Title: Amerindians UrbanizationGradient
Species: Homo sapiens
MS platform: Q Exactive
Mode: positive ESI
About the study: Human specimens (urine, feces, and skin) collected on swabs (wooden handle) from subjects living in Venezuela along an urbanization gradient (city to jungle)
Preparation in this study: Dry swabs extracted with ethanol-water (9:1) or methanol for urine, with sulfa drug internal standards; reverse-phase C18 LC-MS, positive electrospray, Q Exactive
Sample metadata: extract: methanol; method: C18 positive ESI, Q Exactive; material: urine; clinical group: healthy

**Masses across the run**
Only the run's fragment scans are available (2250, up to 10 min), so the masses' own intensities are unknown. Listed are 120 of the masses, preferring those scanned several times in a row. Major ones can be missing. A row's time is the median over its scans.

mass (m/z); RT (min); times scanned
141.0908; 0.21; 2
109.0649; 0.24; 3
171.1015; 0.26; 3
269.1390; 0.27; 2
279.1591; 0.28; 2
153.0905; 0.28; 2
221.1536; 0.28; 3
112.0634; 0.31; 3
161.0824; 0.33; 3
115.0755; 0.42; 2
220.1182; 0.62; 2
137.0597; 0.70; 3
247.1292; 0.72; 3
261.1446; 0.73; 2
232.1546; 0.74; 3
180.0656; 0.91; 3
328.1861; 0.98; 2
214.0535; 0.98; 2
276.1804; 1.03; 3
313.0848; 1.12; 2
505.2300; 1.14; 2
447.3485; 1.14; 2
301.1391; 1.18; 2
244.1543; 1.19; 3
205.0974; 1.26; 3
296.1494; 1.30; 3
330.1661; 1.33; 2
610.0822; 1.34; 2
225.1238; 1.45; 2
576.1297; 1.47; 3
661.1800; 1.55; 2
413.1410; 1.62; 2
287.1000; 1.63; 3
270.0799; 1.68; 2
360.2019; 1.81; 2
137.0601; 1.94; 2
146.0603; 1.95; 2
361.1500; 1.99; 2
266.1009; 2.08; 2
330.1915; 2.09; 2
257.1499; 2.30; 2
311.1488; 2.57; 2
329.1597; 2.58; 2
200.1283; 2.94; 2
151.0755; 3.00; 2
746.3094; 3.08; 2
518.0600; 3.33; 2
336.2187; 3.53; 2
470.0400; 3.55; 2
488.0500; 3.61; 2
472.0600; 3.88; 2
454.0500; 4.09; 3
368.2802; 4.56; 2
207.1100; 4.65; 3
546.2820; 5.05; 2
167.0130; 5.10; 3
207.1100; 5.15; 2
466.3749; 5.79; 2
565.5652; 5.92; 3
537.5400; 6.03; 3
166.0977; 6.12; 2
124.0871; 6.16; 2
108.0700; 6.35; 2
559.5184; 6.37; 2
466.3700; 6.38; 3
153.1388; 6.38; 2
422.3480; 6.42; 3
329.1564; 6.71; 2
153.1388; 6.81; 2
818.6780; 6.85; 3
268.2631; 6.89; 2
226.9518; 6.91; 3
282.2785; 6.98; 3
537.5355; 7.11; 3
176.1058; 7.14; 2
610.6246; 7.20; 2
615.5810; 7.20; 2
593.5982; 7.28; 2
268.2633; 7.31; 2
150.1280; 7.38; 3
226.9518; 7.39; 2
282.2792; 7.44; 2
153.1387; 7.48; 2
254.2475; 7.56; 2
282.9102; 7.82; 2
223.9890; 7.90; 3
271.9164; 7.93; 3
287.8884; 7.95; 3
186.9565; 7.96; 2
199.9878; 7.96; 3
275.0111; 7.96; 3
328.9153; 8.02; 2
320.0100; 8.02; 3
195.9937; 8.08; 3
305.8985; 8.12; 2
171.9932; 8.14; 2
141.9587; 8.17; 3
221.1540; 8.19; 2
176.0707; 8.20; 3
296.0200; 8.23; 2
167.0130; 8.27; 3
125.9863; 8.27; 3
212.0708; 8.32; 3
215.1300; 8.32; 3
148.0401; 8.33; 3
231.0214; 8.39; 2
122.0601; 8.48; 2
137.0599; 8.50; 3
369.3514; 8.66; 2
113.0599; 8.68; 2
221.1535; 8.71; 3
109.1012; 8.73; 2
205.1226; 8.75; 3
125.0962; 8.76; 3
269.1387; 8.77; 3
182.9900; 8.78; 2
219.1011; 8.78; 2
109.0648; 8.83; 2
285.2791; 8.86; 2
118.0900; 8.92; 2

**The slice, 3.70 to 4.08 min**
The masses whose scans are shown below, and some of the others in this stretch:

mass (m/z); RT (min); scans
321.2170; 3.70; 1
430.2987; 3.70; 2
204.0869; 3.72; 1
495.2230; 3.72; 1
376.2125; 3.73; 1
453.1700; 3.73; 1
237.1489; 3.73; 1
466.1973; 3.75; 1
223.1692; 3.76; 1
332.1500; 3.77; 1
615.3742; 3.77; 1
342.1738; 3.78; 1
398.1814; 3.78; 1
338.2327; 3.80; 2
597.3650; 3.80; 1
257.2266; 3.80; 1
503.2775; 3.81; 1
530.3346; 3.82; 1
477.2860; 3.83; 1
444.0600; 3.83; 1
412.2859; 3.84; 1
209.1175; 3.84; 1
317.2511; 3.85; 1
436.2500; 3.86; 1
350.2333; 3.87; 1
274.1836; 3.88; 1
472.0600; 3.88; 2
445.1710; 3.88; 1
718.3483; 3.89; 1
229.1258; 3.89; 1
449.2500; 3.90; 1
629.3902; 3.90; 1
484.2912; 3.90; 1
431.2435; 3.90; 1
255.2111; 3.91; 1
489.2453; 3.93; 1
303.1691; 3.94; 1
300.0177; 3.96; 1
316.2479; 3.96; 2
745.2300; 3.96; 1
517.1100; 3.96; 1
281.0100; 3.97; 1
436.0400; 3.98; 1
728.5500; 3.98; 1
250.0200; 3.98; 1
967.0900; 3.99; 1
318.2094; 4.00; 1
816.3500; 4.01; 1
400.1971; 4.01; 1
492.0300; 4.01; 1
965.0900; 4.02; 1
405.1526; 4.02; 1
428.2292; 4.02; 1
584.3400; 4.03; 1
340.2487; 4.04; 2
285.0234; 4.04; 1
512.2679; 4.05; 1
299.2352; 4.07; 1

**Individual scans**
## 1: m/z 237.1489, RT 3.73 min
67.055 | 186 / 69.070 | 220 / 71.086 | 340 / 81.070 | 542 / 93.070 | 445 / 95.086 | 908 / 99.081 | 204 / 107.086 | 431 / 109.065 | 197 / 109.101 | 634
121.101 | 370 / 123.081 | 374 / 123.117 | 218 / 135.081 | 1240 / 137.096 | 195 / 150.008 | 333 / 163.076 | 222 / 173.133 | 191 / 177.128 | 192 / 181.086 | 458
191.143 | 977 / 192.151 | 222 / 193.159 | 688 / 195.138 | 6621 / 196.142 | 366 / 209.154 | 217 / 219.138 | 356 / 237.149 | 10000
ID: Assigned ions: 195.138 C12H19O2+, 191.143 C13H19O+, 135.081 C9H11O+. The ion is C14H21O3+. Estimated probability 1.00.

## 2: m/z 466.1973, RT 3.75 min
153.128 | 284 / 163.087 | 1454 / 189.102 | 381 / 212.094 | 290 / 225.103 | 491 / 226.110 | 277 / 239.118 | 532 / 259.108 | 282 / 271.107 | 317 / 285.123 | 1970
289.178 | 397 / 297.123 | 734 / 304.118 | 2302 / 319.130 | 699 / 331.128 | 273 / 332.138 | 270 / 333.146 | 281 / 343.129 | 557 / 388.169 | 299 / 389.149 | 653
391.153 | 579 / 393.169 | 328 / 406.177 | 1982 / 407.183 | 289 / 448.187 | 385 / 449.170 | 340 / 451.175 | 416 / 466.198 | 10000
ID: Fragment formulas: 406.177 C23H24N3O4+, 304.118 C16H18NO5+, 285.123 C16H17N2O3+. Ion C25H28N3O6+, likely [M+H]+ of C25H27N3O6; structure open. Estimated probability 0.97. Class: Tetrapyrroles and derivatives.
Ranked candidates for C25H27N3O6 [M+H]+:
0.29 Uroerythrin, C=CC1=C(C)C(=O)N=C1C=c1[nH]c(=Cc2[nH]c(O)c(C)c2CCC(=O)O)c(CCC(=O)O)c1C
0.25 C=CC1=C(C)C(=Cc2[nH]c(C=C3NC(=O)C(C)=C3CCC(=O)O)c(CCC(=O)O)c2C)NC1=O
0.46 other

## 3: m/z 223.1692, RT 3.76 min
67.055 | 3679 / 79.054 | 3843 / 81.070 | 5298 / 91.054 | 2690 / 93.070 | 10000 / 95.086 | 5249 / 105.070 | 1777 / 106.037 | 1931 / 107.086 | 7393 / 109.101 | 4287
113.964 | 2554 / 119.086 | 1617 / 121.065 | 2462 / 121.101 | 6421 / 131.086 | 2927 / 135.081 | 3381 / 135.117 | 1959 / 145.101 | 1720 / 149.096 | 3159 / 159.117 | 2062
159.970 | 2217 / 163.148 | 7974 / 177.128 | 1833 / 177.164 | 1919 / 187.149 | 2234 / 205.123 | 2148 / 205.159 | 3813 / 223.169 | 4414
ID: Assigned ions: 163.148 C12H19+, 93.070 C7H9+. The ion is C14H23O2+. Estimated probability 1.00.

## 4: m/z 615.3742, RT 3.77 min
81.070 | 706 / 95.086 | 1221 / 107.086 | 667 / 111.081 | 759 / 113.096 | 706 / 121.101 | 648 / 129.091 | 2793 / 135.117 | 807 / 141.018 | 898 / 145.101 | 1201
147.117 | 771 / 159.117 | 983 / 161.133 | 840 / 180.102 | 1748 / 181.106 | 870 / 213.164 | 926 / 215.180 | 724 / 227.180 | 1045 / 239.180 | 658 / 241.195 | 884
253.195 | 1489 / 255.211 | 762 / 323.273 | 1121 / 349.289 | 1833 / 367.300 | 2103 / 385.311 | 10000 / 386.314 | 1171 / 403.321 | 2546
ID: Peaks explained: 403.321 C26H43O3+, 385.311 C26H41O2+, 253.195 C19H25+, 145.101 C11H13+, 129.091 C7H13O2+, 95.086 C7H11+. Ion C32H55O11+, likely [M+H]+ of C32H54O11; structure open. Estimated probability 0.93.

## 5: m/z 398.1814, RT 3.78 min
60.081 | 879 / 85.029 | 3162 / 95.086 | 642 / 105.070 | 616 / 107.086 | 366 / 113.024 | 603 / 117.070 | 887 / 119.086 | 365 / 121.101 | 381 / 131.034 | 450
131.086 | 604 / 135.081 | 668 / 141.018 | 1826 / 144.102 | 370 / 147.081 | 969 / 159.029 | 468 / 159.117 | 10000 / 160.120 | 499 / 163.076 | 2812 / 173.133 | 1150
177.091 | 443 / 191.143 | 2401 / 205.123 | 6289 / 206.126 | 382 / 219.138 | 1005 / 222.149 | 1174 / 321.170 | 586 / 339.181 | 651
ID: Assigned ions: 205.123 C13H17O2+, 163.076 C10H11O2+, 159.117 C12H15+, 85.029 C4H5O2+. Ion C19H28NO8+, likely [M+NH4]+ of C19H24O8; structure open. Estimated probability 0.96.

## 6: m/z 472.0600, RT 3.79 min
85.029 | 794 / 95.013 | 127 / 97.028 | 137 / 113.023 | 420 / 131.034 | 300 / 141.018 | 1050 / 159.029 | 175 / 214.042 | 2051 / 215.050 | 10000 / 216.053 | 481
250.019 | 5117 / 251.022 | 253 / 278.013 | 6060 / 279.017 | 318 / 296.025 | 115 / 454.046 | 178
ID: By mass alone: 85.029 C4H5O2+. Ranked ion formulas (unconfirmed): C13H19N3O14P+ 0.09.

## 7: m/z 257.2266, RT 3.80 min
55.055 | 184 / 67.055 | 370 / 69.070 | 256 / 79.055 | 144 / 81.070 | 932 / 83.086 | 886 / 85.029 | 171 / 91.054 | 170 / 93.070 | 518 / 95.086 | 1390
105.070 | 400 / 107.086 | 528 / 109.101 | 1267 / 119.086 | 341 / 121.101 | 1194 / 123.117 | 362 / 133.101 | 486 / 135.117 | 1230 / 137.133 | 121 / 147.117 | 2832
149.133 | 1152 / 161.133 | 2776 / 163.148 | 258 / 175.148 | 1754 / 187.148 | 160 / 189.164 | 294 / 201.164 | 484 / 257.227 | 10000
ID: Assigned ions: 161.133 C12H17+, 147.117 C11H15+. The ion is C19H29+. Estimated probability 1.00.
Ranked candidates:
0.10 Androstane-3,17-diol, CC12CCC3C(CCC4CC(O)CCC43C)C1CCC2O as [M+H-2H2O]+
0.09 CC12CCCC1C1CC=C3CC(O)CCC3(C)C1CC2 as [M+H-H2O]+
0.09 CC12CCCC=C1CCC1C2CCC2(C)C(O)CCC12 as [M+H-H2O]+
0.72 other

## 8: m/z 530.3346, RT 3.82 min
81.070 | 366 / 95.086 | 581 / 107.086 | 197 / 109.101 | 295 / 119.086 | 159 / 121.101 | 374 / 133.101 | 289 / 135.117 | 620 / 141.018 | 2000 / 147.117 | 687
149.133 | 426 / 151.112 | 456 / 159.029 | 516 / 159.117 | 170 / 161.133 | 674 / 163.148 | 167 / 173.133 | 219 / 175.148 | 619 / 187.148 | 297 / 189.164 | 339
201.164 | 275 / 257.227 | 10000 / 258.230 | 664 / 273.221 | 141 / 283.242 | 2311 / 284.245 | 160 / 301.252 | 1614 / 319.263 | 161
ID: Fragment formulas: 301.252 C21H33O+, 283.242 C21H31+, 257.227 C19H29+, 161.133 C12H17+, 147.117 C11H15+, 141.018 C6H5O4+. Ion C27H48NO9+, likely [M+NH4]+ of C27H44O9; structure open. Estimated probability 0.94. Class: Steroids and steroid derivatives.
Ranked candidates for C27H44O9 [M+NH4]+:
0.36 Pregnanetriol 3a-O-b-glucuronide, CC(O)C1(O)CCC2C3CCC4CC(OC5OC(C(=O)O)C(O)C(O)C5O)CCC4(C)C3CCC21C
0.07 CC(O)C1CCC2C3CC(OC4OC(C(=O)O)C(O)C(O)C4O)C4CC(O)CCC4(C)C3CCC12C
0.06 CC(O)C1CCC2C3CC(O)C4CC(OC5OC(C(=O)O)C(O)C(O)C5O)CCC4(C)C3CCC12C
0.04 CC12CCC(O)CC1CCC1C2CCC2(C)C(C(CO)OC3OC(C(=O)O)C(O)C(O)C3O)CCC12
0.47 other

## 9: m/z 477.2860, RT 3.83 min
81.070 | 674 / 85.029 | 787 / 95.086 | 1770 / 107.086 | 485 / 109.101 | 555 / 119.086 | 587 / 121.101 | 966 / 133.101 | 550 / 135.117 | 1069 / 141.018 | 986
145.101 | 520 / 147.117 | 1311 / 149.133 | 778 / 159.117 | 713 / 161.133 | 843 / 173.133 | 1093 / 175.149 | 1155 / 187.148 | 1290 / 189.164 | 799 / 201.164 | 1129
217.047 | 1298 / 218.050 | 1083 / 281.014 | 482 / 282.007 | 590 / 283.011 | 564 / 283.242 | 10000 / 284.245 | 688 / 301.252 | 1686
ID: Appears at about the same time as scan 8, and the two masses fit one molecule, C27H44O9, as [M+NH4]+ there and [M+H-2H2O]+ here. So this ion is probably C27H41O7+.

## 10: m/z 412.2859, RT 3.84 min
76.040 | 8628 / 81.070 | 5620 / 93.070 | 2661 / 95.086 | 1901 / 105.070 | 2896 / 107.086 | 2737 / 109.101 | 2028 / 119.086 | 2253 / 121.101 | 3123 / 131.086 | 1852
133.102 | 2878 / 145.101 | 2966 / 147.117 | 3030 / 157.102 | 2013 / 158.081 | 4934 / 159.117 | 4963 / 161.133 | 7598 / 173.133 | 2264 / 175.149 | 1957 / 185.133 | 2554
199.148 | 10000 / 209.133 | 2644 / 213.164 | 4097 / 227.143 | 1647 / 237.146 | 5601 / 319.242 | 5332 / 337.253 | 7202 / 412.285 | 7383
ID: Fragment formulas: 199.148 C15H19+, 76.040 C2H6NO2+. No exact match. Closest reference: Glycoursodeoxycholic acid, CC(CCC(=O)NCC(=O)O)C1CCC2C3C(O)CC4CC(O)CCC4(C)C3CCC12C ([M+H-2H2O]+ 414.3003), shifted by -2.0157 (-H2). Ion formula C26H38NO3+. The scaffold is a hypothesis.

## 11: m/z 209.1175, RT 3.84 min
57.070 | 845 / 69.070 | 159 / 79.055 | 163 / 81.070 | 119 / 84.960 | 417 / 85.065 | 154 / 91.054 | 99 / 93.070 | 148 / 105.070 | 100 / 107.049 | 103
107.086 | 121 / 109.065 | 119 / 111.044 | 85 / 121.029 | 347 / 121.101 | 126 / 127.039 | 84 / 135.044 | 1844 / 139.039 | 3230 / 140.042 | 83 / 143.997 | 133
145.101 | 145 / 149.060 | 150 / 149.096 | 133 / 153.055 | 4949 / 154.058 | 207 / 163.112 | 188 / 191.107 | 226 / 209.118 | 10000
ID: Fragment formulas: 153.055 C8H9O3+, 139.039 C7H7O3+, 135.044 C8H7O2+, 57.070 C4H9+. The ion is C12H17O3+. Estimated probability 1.00.

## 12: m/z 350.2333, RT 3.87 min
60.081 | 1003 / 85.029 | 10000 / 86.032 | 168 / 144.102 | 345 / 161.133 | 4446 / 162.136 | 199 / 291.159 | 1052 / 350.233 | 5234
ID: Fragments: 161.133 C12H17+, 85.029 C4H5O2+. The ion is C20H32NO4+. Estimated probability 1.00. Class: Fatty Acyls.

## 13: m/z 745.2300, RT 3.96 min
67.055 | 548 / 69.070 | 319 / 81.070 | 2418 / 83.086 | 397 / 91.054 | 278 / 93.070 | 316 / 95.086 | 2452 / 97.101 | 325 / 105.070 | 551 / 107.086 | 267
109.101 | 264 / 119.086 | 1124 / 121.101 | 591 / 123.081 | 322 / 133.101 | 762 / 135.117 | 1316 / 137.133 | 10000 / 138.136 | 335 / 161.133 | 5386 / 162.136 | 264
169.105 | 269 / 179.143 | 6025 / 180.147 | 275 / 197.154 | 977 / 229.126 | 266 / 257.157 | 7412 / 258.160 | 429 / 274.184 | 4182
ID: Assigned product ions: 257.157 C14H25O2S+, 179.143 C12H19O+, 137.133 C10H17+. The ion is best explained as C23H45N4O21S+.

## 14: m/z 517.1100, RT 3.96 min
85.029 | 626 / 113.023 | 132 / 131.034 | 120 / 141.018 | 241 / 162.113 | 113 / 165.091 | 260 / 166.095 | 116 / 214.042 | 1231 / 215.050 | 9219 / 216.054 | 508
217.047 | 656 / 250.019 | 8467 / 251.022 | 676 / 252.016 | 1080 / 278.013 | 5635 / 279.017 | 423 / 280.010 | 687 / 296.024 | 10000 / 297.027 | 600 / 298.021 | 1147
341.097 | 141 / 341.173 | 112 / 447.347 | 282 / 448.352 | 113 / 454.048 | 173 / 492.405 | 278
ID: By mass alone: 85.029 C4H5O2+. Ranked ion formulas (unconfirmed): C15H27N4O12P2+ 0.33.

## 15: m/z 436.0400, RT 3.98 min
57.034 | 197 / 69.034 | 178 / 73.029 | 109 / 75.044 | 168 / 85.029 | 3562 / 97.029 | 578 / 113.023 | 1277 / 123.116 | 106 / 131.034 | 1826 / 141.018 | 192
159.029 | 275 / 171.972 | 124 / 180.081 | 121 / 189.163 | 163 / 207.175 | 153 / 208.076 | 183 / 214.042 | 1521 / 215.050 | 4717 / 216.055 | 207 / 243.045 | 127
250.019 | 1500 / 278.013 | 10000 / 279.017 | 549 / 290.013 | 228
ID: By mass alone: 113.023 C5H5O3+, 97.029 C5H5O2+, 85.029 C4H5O2+.

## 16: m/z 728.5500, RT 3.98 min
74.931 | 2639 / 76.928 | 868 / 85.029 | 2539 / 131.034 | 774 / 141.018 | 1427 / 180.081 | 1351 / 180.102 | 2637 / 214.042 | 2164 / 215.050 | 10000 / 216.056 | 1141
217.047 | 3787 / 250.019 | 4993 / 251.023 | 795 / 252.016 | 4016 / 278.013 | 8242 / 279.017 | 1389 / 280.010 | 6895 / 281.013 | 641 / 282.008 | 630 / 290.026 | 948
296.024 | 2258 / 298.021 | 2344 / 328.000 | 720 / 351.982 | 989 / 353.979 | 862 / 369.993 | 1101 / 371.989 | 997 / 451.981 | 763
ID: By mass alone: 85.029 C4H5O2+.

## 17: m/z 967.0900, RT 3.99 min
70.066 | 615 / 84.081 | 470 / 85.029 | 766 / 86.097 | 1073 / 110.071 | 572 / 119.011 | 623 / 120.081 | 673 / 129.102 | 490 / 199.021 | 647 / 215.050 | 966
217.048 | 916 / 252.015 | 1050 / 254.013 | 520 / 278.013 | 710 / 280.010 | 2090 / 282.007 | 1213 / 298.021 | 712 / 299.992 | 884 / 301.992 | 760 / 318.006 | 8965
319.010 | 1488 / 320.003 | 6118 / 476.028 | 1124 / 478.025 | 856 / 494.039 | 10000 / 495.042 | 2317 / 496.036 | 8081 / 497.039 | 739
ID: By mass alone: 120.081 C8H10N+, 110.071 C5H8N3+, 86.097 C5H12N+, 85.029 C4H5O2+, 70.066 C4H8N+.

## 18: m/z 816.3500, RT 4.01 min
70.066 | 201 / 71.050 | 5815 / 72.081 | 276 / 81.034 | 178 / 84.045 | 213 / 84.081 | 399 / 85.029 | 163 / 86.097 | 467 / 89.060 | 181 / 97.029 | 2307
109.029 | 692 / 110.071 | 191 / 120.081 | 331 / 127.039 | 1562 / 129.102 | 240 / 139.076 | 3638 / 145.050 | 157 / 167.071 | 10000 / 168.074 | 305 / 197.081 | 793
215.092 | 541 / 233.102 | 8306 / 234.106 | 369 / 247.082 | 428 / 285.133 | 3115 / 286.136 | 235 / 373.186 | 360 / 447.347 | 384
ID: By mass alone: 127.039 C6H7O3+, 109.029 C6H5O2+, 97.029 C5H5O2+, 71.050 C4H7O+.

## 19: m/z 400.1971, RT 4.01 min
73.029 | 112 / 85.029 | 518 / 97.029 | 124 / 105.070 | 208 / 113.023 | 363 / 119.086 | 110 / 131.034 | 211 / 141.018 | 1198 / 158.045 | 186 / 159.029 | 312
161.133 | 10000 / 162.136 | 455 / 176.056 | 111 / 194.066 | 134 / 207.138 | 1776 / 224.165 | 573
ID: Assigned product ions: 224.165 C13H22NO2+, 207.138 C13H19O2+, 161.133 C12H17+, 141.018 C6H5O4+. Likely CC(C)Cc1ccc(C(C)C(=O)OC2OC(C(=O)O)C(O)C(O)C2O)cc1 or a close isomer (C19H26O8, [M+NH4]+). Estimated probability 0.71. Class: Organooxygen compounds.

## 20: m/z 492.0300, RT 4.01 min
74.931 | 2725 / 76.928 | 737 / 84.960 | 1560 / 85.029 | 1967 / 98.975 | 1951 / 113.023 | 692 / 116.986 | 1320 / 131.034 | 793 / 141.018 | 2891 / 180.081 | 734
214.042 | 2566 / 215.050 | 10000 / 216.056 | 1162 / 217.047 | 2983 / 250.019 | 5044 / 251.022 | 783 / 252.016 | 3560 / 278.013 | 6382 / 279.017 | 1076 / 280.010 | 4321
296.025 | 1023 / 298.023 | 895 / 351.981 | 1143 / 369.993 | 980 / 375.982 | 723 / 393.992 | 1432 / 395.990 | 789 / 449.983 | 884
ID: By mass alone: 113.023 C5H5O3+, 85.029 C4H5O2+.

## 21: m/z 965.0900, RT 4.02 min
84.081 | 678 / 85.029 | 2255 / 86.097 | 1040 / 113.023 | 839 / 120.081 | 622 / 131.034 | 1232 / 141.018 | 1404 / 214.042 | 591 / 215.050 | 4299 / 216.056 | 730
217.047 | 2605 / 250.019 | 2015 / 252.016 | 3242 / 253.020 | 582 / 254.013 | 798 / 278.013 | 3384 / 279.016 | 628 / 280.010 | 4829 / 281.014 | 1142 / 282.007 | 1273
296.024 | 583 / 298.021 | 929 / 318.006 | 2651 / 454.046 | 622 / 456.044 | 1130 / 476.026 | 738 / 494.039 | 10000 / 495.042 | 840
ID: By mass alone: 120.081 C8H10N+, 113.023 C5H5O3+, 86.097 C5H12N+, 85.029 C4H5O2+, 84.081 C5H10N+.

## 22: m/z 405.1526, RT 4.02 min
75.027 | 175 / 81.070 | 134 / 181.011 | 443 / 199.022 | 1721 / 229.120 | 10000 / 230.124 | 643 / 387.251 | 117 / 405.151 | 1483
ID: Appears at about the same time as scan 19, and together they fit one molecule, C19H26O8, as [M+NH4]+ there and [M+Na]+ here. That would make the ion C19H26NaO8+.
Ranked candidates for C19H26O8 [M+Na]+:
0.48 CC(C)Cc1ccc(C(C)C(=O)OC2OC(C(=O)O)C(O)C(O)C2O)cc1
0.52 other

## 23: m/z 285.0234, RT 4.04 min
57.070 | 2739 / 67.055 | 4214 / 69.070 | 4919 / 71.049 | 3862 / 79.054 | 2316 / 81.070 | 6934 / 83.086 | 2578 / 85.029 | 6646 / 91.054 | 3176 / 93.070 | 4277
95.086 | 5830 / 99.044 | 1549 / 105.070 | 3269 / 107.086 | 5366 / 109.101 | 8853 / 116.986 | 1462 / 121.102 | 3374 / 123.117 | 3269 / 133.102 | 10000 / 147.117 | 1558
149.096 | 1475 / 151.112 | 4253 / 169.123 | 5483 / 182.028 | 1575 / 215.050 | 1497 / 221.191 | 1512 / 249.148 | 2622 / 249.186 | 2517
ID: By mass alone: 85.029 C4H5O2+, 81.070 C6H9+, 71.049 C4H7O+, 69.070 C5H9+, 67.055 C5H7+. Ranked ion formulas (unconfirmed): C11H14BrN2O2+ 0.44.

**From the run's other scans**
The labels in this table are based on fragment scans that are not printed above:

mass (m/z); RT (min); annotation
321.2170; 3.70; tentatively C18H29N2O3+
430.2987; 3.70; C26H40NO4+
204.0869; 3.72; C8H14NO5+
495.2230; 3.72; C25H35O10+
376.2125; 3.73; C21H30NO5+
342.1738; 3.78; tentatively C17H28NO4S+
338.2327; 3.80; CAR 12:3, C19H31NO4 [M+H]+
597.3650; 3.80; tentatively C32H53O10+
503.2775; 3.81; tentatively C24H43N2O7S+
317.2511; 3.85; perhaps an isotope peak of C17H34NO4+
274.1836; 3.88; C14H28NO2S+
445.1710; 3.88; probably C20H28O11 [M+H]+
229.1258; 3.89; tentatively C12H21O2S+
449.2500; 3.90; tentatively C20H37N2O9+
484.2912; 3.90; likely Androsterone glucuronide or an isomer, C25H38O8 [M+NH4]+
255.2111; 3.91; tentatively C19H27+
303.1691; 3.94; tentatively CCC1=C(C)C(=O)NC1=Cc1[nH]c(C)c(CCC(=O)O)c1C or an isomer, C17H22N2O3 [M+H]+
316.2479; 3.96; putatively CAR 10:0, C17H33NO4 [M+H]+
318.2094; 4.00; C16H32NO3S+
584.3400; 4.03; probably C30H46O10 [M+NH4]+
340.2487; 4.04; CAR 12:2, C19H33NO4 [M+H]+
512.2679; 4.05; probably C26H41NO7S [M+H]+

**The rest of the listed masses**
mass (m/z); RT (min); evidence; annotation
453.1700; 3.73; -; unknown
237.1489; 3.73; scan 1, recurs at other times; C14H21O3+ (perhaps background, or a peak's tail)
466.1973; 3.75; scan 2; probably C25H27N3O6 [M+H]+
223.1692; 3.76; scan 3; C14H23O2+
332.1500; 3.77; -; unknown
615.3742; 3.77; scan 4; probably C32H54O11 [M+H]+
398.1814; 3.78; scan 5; probably C19H24O8 [M+NH4]+
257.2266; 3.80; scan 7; C19H29+
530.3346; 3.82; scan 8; probably C27H44O9 [M+NH4]+
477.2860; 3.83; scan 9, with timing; probably [M+H-2H2O]+ of the molecule that gives 530.3346 (C27H44O9)
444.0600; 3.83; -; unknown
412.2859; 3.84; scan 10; C26H38NO3+
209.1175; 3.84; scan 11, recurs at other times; C12H17O3+ (perhaps background, or a peak's tail)
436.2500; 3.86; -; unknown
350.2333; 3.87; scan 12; C20H32NO4+
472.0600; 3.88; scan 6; unknown
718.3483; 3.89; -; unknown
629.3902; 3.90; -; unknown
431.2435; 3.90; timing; probably [M+H-2H2O]+ of the molecule that gives 484.2912 (likely Androsterone glucuronide or an isomer)
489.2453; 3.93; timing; probably [M+Na]+ of the molecule that gives 484.2912 (likely Androsterone glucuronide or an isomer)
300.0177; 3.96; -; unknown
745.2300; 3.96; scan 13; C23H45N4O21S+
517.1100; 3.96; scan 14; unknown
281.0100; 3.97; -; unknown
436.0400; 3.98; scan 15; unknown
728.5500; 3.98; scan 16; unknown
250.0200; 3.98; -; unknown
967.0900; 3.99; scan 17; unknown
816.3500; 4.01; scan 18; unknown
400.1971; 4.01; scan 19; likely CC(C)Cc1ccc(C(C)C(=O)OC2OC(C(=O)O)C(O)C(O)C2O)cc1 or an isomer, C19H26O8 [M+NH4]+
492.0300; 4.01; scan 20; unknown
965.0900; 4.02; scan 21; unknown
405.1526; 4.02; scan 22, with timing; probably [M+Na]+ of the molecule that gives 400.1971 (C19H26O8)
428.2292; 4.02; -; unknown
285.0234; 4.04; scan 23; unknown
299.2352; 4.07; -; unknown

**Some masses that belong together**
- At 3.82 min, 2 masses probably come from one molecule, C27H44O9: 530.3346 [M+NH4]+ and 477.2860 [M+H-2H2O]+.
- At 3.90 min, 3 masses probably come from one molecule, likely Androsterone glucuronide or an isomer (C25H38O8): 484.2912 [M+NH4]+, 489.2453 [M+Na]+ and 431.2435 [M+H-2H2O]+.
- At 4.01 min, 2 masses probably come from one molecule, likely CC(C)Cc1ccc(C(C)C(=O)OC2OC(C(=O)O)C(O)C(O)C2O)cc1 or an isomer (C19H26O8): 400.1971 [M+NH4]+ and 405.1526 [M+Na]+.